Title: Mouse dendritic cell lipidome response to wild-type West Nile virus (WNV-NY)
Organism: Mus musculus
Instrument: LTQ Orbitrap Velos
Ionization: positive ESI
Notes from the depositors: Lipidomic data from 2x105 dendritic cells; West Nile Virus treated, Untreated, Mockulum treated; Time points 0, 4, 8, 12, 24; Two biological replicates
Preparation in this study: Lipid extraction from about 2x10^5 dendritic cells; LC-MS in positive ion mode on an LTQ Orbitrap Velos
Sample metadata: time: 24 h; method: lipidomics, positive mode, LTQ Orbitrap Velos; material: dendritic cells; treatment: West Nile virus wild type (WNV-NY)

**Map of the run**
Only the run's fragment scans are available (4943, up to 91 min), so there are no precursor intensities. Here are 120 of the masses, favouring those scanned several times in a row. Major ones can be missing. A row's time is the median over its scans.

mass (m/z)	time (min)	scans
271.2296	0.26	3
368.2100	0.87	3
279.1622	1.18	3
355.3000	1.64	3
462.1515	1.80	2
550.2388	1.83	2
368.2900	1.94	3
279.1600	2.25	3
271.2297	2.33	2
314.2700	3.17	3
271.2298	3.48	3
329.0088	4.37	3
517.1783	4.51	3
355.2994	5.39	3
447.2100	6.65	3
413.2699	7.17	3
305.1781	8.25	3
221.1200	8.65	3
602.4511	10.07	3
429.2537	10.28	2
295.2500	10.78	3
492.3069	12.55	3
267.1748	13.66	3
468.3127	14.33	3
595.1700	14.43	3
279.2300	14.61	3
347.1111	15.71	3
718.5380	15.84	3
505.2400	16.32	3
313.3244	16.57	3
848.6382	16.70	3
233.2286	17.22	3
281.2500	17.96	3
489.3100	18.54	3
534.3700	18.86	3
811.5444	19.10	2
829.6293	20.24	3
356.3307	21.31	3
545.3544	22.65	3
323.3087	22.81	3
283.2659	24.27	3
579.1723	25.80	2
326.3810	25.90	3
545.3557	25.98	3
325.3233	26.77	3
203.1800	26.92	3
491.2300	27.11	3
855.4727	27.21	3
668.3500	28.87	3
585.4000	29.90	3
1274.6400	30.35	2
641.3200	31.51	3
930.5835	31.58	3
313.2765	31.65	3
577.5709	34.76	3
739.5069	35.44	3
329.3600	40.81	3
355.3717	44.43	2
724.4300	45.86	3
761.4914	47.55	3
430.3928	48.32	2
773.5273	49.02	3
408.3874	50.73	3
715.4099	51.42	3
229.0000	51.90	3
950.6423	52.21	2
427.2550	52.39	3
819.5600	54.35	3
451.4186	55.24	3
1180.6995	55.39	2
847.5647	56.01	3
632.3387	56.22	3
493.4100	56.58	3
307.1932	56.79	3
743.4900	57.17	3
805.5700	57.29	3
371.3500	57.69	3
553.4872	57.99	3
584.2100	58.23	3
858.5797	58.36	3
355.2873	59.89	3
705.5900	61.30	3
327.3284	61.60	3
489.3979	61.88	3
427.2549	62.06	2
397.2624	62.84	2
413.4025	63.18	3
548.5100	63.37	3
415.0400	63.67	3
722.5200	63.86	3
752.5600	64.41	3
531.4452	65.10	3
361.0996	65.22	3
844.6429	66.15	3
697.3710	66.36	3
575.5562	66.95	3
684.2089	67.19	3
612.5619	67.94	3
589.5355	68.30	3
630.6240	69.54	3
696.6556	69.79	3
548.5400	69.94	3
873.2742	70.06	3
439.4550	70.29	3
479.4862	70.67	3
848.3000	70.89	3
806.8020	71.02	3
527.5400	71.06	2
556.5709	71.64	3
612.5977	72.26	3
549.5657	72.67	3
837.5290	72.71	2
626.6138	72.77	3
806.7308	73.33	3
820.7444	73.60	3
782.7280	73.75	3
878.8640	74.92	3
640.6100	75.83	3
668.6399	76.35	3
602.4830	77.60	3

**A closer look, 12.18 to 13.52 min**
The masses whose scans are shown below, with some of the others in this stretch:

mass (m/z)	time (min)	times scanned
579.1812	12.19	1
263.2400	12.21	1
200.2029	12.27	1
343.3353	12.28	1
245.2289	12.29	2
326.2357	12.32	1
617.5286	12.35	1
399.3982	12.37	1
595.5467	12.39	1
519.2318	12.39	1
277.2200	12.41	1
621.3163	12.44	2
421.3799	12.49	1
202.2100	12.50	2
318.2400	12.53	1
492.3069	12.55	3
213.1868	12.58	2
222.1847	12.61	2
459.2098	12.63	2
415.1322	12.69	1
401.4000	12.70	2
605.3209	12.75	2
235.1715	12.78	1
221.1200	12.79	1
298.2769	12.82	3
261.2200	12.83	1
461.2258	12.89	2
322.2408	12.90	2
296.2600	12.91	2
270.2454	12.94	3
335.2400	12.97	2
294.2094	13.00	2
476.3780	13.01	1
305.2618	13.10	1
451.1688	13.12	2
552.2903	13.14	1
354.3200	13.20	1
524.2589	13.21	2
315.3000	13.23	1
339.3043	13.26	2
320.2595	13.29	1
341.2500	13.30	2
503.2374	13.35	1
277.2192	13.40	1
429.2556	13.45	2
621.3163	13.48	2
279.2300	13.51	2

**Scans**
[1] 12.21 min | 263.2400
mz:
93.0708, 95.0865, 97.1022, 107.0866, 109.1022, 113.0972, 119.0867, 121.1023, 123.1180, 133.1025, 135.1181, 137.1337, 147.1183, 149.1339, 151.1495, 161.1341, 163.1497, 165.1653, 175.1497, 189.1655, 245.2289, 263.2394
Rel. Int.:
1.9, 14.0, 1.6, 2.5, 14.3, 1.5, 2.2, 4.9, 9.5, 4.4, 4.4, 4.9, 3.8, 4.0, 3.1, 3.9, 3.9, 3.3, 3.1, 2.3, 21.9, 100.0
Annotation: Composition C18H31O+; not identified further. (p = 1.00). Likely class: Fatty Acyls.
Peak formulas, by exact mass: m/z 93.0708 C7H9+ loss of C11H22O | m/z 95.0865 C7H11+ loss of C11H20O | m/z 97.1022 C7H13+ loss of C11H18O | m/z 107.0866 C8H11+ loss of C10H20O | m/z 109.1022 C8H13+ loss of C10H18O | m/z 113.0972 C7H13O+ loss of C11H18 | m/z 119.0867 C9H11+ loss of C9H20O | m/z 121.1023 C9H13+ loss of C9H18O | m/z 123.1180 C9H15+ loss of C9H16O | m/z 133.1025 C10H13+ loss of C8H18O | m/z 135.1181 C10H15+ loss of C8H16O | m/z 137.1337 C10H17+ loss of C8H14O | m/z 147.1183 C11H15+ loss of C7H16O | m/z 149.1339 C11H17+ loss of C7H14O | m/z 151.1495 C11H19+ loss of C7H12O | m/z 161.1341 C12H17+ loss of C6H14O | m/z 163.1497 C12H19+ loss of C6H12O | m/z 165.1653 C12H21+ loss of C6H10O | m/z 175.1497 C13H19+ loss of C5H12O | m/z 189.1655 C14H21+ loss of C4H10O | m/z 245.2289 C18H29+ loss of H2O | m/z 263.2394 precursor

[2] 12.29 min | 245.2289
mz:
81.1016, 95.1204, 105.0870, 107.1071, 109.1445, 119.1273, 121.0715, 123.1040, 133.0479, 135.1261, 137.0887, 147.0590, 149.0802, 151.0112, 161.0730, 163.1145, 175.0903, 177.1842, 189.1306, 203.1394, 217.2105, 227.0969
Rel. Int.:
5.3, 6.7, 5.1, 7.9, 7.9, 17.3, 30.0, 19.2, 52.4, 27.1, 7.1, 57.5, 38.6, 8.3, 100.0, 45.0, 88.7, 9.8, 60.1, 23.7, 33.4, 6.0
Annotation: Composition C18H29+; not identified further. This scan alone may not settle the call. Some main peaks are unassigned, so the spectrum may be mixed.

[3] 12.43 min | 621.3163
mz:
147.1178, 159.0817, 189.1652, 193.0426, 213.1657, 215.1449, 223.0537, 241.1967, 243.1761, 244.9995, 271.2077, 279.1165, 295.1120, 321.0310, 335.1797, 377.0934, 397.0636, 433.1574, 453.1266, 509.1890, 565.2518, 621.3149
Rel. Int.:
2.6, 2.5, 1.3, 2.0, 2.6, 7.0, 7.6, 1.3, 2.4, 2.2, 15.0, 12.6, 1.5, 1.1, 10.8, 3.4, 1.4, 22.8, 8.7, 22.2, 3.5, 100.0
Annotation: Ion C33H51O7P2+, likely [M+H]+ of C33H50O7P2; structure open. (p = 0.96). Likely class: Benzene and substituted derivatives.
Peak formulas, by exact mass: m/z 147.1178 C11H15+ | m/z 159.0817 C11H11O+ | m/z 189.1652 C14H21+ | m/z 213.1657 C16H21+ | m/z 215.1449 C15H19O+ | m/z 223.0537 C11H12O3P+ | m/z 241.1967 C18H25+ | m/z 243.1761 C17H23O+ | m/z 244.9995 C5H11O7P2+ | m/z 271.2077 C19H27O+ | m/z 279.1165 C15H20O3P+ | m/z 295.1120 C15H20O4P+ | m/z 321.0310 C11H15O7P2+ | m/z 335.1797 C19H28O3P+ | m/z 377.0934 C15H23O7P2+ | m/z 397.0636 C17H19O7P2+ | m/z 433.1574 C19H31O7P2+ loss of C14H20 | m/z 453.1266 C21H27O7P2+ loss of C12H24 | m/z 509.1890 C25H35O7P2+ loss of C8H16 | m/z 565.2518 C29H43O7P2+ loss of C4H8 | m/z 621.3149 precursor

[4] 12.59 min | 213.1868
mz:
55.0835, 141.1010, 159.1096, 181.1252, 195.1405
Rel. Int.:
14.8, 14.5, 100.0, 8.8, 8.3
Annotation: Composition C13H25O2+; not identified further. This scan alone may not settle the call. Some main peaks are unassigned, so the spectrum may be mixed.

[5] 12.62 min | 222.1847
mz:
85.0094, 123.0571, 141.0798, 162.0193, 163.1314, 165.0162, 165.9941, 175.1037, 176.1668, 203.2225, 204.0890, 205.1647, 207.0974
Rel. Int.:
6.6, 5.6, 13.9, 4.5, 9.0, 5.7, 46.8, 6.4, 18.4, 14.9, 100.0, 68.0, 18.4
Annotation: Ion formula probably C12H25NNaO+. This ion alone may not settle the call. Some main peaks are unassigned, so the spectrum may be mixed.

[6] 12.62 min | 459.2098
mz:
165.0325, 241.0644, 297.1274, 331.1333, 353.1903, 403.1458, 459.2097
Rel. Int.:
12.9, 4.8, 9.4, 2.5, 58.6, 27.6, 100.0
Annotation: Neutral losses: C4H8 to 403.1458. Candidate ion formulas, none certain: C22H37O6P2+ 0.39. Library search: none.

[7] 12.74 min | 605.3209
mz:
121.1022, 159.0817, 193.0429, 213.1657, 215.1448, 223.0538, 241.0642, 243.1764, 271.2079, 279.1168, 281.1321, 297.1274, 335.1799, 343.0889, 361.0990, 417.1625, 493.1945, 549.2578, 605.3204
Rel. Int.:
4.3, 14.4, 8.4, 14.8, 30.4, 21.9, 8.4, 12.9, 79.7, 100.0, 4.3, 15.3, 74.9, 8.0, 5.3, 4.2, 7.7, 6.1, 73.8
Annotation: Neutral formula C33H50O6P2 ([M+H]+); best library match Bis (2,4-di-tert-butylphenyl) pentaerythritol diphosphite, SMILES CC(C)(C)c1ccc(OP2OCC3(CO2)COP(Oc2ccc(C(C)(C)C)cc2C(C)(C)C)OC3)c(C(C)(C)C)c1.
Peak formulas, by exact mass: m/z 159.0817 C11H11O+ | m/z 213.1657 C16H21+ | m/z 215.1448 C15H19O+ | m/z 223.0538 C11H12O3P+ | m/z 243.1764 C17H23O+ | m/z 271.2079 C19H27O+ | m/z 279.1168 C15H20O3P+ | m/z 335.1799 C19H28O3P+ | m/z 605.3204 precursor

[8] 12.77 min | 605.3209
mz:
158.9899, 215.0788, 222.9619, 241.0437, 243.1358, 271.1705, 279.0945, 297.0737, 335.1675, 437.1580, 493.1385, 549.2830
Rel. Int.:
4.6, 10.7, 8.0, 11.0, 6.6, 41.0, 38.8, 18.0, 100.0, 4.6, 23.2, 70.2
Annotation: Likely Bis (2,4-di-tert-butylphenyl) pentaerythritol diphosphite, CC(C)(C)c1ccc(OP2OCC3(CO2)COP(Oc2ccc(C(C)(C)C)cc2C(C)(C)C)OC3)c(C(C)(C)C)c1 (C33H50O6P2, [M+H]+). (p = 0.73). Likely class: Benzene and substituted derivatives. This scan alone may not settle the call.
Peak formulas, by exact mass: m/z 271.1705 C18H23O2+ | m/z 335.1675 C22H23O3+
Chance of each structure for C33H50O6P2 [M+H]+: Bis (2,4-di-tert-butylphenyl) pentaerythritol diphosphite, CC(C)(C)c1ccc(OP2OCC3(CO2)COP(Oc2ccc(C(C)(C)C)cc2C(C)(C)C)OC3)c(C(C)(C)C)c1: 0.73 | other: 0.27

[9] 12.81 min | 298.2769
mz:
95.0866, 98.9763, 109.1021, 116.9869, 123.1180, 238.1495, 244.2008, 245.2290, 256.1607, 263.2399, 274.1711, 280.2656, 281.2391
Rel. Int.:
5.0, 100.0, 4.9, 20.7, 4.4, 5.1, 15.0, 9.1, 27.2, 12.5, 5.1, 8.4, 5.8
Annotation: Ion formula probably C18H36NO2+.

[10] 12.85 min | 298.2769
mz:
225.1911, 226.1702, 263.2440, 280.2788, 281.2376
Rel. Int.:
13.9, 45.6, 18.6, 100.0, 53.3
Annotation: Ion formula probably C18H36NO2+. Some main peaks are unassigned, so the spectrum may be mixed.

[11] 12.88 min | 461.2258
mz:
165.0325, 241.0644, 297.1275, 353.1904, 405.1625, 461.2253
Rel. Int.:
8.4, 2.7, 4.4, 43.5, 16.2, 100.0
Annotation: Neutral losses: C4H8 to 405.1625. Candidate ion formulas, none certain: C22H39O6P2+ 0.47. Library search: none.

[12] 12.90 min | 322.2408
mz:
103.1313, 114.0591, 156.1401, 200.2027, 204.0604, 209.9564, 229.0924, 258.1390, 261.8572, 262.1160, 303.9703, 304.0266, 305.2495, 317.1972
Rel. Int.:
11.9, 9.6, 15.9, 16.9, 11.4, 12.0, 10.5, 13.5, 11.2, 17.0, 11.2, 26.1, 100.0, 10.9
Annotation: Ion C19H32NO3+, likely [M+H]+ of C19H31NO3; structure open.

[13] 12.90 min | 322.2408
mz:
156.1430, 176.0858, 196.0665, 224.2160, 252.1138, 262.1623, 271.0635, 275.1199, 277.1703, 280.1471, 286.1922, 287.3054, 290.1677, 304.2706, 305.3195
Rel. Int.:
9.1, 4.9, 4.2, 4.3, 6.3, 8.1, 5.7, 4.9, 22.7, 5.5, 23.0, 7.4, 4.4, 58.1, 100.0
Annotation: Ion formula probably C19H32NO3+. Some main peaks are unassigned, so the spectrum may be mixed.

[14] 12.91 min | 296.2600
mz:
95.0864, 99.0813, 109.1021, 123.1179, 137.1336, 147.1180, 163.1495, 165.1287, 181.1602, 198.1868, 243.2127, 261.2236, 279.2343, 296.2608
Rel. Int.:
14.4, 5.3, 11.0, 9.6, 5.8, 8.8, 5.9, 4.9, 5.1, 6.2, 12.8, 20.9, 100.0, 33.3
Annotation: Composition C18H34NO2+; not identified further. (p = 1.00).
Peak formulas, by exact mass: m/z 95.0864 C7H11+ | m/z 99.0813 C6H11O+ loss of C12H23NO | m/z 109.1021 C8H13+ loss of C10H21NO2 | m/z 123.1179 C9H15+ loss of C9H19NO2 | m/z 137.1336 C10H17+ loss of C8H17NO2 | m/z 147.1180 C11H15+ | m/z 163.1495 C12H19+ loss of C6H15NO2 | m/z 165.1287 C11H17O+ loss of C7H17NO | m/z 181.1602 C12H21O+ loss of C6H13NO | m/z 198.1868 C12H24NO+ loss of C6H10O | m/z 243.2127 C18H27+ loss of 2 H2O + NH3 | m/z 261.2236 C18H29O+ loss of H2O + NH3 | m/z 279.2343 C18H31O2+ loss of NH3 | m/z 296.2608 precursor

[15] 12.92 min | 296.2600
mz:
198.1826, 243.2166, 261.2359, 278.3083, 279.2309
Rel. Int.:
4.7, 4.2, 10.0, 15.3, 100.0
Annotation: Composition C18H34NO2+; not identified further. This scan alone may not settle the call.

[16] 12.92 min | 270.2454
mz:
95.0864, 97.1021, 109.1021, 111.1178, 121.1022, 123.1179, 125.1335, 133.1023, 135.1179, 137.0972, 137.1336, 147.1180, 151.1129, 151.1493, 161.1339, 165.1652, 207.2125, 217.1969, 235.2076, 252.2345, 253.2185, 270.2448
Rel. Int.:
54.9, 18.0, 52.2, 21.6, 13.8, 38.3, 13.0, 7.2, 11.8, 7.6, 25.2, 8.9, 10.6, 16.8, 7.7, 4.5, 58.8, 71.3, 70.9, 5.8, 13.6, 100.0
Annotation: Composition C16H32NO2+; not identified further. (p = 0.99).
Peak formulas, by exact mass: m/z 95.0864 C7H11+ loss of C9H21NO2 | m/z 97.1021 C7H13+ loss of C9H19NO2 | m/z 109.1021 C8H13+ loss of C8H19NO2 | m/z 111.1178 C8H15+ loss of C8H17NO2 | m/z 121.1022 C9H13+ | m/z 123.1179 C9H15+ loss of C7H17NO2 | m/z 125.1335 C9H17+ loss of C7H15NO2 | m/z 133.1023 C10H13+ | m/z 135.1179 C10H15+ | m/z 137.0972 C9H13O+ | m/z 137.1336 C10H17+ loss of C6H15NO2 | m/z 147.1180 C11H15+ | m/z 151.1493 C11H19+ loss of C5H13NO2 | m/z 165.1652 C12H21+ loss of C4H11NO2 | m/z 207.2125 C15H27+ loss of CH5NO2 | m/z 217.1969 C16H25+ loss of 2 H2O + NH3 | m/z 235.2076 C16H27O+ loss of H2O + NH3 | m/z 252.2345 C16H30NO+ loss of H2O | m/z 253.2185 C16H29O2+ loss of NH3 | m/z 270.2448 precursor

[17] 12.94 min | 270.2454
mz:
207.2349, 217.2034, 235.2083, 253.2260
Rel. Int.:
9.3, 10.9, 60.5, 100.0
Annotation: Composition C16H32NO2+; not identified further. Some main peaks are unassigned, so the spectrum may be mixed.

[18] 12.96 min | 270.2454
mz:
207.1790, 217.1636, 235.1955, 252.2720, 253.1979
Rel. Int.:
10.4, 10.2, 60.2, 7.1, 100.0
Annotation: Ion formula probably C16H32NO2+. Some main peaks are unassigned, so the spectrum may be mixed.

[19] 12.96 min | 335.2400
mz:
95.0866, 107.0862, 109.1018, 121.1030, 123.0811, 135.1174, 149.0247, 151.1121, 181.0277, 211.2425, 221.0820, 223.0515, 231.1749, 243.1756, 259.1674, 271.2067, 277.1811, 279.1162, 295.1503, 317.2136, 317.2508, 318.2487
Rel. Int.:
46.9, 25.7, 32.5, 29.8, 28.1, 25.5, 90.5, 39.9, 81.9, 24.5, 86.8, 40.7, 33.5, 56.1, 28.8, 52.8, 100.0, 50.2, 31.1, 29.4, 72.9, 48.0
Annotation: Fragments with one fitting formula: 135.1174 C10H15+, 109.1018 C8H13+, 107.0862 C8H11+, 95.0866 C7H11+. Formula: undetermined. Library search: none.

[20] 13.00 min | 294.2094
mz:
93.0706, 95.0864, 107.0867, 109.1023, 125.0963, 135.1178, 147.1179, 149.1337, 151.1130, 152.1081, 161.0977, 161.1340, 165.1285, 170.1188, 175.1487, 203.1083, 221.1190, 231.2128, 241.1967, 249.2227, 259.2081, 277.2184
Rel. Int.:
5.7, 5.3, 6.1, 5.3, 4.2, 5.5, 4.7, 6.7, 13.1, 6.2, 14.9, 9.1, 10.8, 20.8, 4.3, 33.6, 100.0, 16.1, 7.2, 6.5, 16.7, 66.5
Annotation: Ion formula probably C17H28NO3+. This scan alone may not settle the call. (p = 0.71).
Peak formulas, by exact mass: m/z 93.0706 C7H9+ | m/z 95.0864 C7H11+ loss of C10H17NO3 | m/z 107.0867 C8H11+ loss of C9H17NO3 | m/z 109.1023 C8H13+ loss of C9H15NO3 | m/z 125.0963 C8H13O+ loss of C9H15NO2 | m/z 135.1178 C10H15+ loss of C7H13NO3 | m/z 147.1179 C11H15+ loss of C6H13NO3 | m/z 149.1337 C11H17+ loss of C6H11NO3 | m/z 151.1130 C10H15O+ loss of C7H13NO2 | m/z 152.1081 C9H14NO+ loss of C8H14O2 | m/z 161.0977 C11H13O+ loss of C6H15NO2 | m/z 161.1340 C12H17+ loss of C5H11NO3 | m/z 165.1285 C11H17O+ loss of C6H11NO2 | m/z 170.1188 C9H16NO2+ loss of C8H12O | m/z 175.1487 C13H19+ loss of C4H9NO3 | m/z 221.1190 C13H17O3+ loss of C4H11N

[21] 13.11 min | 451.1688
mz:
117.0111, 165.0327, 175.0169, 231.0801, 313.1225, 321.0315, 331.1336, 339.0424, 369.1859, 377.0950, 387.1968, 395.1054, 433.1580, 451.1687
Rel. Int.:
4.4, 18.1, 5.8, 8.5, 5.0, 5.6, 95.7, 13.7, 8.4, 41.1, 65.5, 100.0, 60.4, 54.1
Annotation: Neutral losses: H2O to 433.1580, C4H8 to 395.1054. Candidate ion formulas, none certain: C19H33O8P2+ 0.59. If right, neutral C19H32O8P2, [M+H]+. Under C19H33O8P2+: assigned ions: 433.1580 C19H31O7P2+, 395.1054 C15H25O8P2+, 377.0950 C15H23O7P2+, 369.1859 C19H30O5P+, 339.0424 C11H17O8P2+, 321.0315 C11H15O7P2+, 313.1225 C15H22O5P+, 231.0801 C10H16O4P+, 175.0169 C6H8O4P+, 165.0327 C5H10O4P+. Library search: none.

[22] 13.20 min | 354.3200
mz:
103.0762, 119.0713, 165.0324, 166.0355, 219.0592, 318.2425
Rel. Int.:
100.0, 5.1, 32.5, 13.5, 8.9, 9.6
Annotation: Fragments with one fitting formula: 119.0713 C5H11O3+, 103.0762 C5H11O2+. Formula: undetermined. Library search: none.

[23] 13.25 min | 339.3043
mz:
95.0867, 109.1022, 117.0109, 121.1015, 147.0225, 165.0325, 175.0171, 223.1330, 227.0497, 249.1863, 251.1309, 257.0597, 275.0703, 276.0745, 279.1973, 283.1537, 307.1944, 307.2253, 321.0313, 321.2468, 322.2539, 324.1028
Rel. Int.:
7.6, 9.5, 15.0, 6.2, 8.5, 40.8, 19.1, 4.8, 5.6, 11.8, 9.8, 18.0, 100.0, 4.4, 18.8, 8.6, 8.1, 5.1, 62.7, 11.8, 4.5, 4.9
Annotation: Fragments with one fitting formula: 109.1022 C8H13+, 95.0867 C7H11+. Formula: undetermined. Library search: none.

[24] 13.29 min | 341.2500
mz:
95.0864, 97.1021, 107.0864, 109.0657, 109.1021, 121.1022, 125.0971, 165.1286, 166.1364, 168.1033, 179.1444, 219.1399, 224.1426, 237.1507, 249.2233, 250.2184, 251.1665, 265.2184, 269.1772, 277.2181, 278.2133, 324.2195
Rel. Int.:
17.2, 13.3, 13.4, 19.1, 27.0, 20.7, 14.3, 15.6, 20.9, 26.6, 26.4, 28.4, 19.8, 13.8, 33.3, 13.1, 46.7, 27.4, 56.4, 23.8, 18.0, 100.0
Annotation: Fragments with one fitting formula: 165.1286 C11H17O+, 125.0971 C8H13O+, 121.1022 C9H13+, 109.1021 C8H13+, 109.0657 C7H9O+, 107.0864 C8H11+, 97.1021 C7H13+, 95.0864 C7H11+. Formula: undetermined. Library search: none.

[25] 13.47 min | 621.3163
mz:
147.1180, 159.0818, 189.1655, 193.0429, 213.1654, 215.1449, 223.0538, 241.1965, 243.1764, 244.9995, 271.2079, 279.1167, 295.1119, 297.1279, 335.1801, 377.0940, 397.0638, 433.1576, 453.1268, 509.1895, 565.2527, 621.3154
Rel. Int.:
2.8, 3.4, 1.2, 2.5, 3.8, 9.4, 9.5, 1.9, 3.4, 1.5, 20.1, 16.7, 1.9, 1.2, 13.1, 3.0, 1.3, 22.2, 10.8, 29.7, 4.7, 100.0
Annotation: Ion C33H51O7P2+, likely [M+H]+ of C33H50O7P2; structure open. (p = 0.96). Likely class: Benzene and substituted derivatives.
Peak formulas, by exact mass: m/z 147.1180 C11H15+ | m/z 159.0818 C11H11O+ | m/z 189.1655 C14H21+ | m/z 213.1654 C16H21+ | m/z 215.1449 C15H19O+ | m/z 223.0538 C11H12O3P+ | m/z 241.1965 C18H25+ | m/z 243.1764 C17H23O+ | m/z 244.9995 C5H11O7P2+ | m/z 271.2079 C19H27O+ | m/z 279.1167 C15H20O3P+ | m/z 295.1119 C15H20O4P+ | m/z 297.1279 C15H22O4P+ | m/z 335.1801 C19H28O3P+ | m/z 377.0940 C15H23O7P2+ | m/z 397.0638 C17H19O7P2+ | m/z 433.1576 C19H31O7P2+ loss of C14H20 | m/z 453.1268 C21H27O7P2+ loss of C12H24 | m/z 509.1895 C25H35O7P2+ loss of C8H16 | m/z 565.2527 C29H43O7P2+ loss of C4H8 | m/z 621.3154 precursor

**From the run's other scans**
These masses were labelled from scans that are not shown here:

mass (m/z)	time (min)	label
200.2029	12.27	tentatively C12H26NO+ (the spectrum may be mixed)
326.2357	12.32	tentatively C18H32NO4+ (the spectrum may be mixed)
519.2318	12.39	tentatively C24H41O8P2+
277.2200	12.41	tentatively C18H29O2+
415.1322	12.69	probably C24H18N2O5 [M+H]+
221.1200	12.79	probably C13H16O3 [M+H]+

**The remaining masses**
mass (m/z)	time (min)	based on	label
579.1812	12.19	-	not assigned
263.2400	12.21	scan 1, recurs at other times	C18H31O+ (perhaps background, or a peak's tail)
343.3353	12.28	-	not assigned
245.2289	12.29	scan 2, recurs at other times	probably C18H29+ (the spectrum may be mixed) (perhaps background, or a peak's tail)
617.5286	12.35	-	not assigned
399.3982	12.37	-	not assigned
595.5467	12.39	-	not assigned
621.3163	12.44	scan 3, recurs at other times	probably C33H50O7P2 [M+H]+ (perhaps background, or a peak's tail)
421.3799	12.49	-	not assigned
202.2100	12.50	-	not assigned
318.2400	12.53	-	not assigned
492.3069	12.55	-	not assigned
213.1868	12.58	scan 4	probably C13H25O2+ (the spectrum may be mixed)
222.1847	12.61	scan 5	tentatively C12H25NNaO+ (the spectrum may be mixed)
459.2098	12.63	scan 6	not assigned
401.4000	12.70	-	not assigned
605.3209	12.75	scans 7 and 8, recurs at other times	putatively Bis (2,4-di-tert-butylphenyl) pentaerythritol diphosphite, C33H50O6P2 [M+H]+, usually a lab contaminant (perhaps background, or a peak's tail)
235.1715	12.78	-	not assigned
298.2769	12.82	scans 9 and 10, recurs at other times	tentatively C18H36NO2+ (perhaps background, or a peak's tail)
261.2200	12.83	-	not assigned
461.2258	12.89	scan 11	not assigned
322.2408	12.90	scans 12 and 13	probably C19H31NO3 [M+H]+
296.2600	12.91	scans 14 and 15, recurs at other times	C18H34NO2+ (perhaps background, or a peak's tail)
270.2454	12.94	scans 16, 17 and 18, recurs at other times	C16H32NO2+ (perhaps background, or a peak's tail)
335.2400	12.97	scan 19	not assigned
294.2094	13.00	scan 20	tentatively C17H28NO3+
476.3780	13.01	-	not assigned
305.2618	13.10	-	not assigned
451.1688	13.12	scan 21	not assigned
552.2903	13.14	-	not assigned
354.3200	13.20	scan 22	not assigned
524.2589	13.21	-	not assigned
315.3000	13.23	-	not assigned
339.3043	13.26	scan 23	not assigned
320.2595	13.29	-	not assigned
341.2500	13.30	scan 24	not assigned
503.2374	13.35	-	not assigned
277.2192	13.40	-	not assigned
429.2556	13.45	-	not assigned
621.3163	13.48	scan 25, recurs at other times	probably C33H50O7P2 [M+H]+ (perhaps background, or a peak's tail)
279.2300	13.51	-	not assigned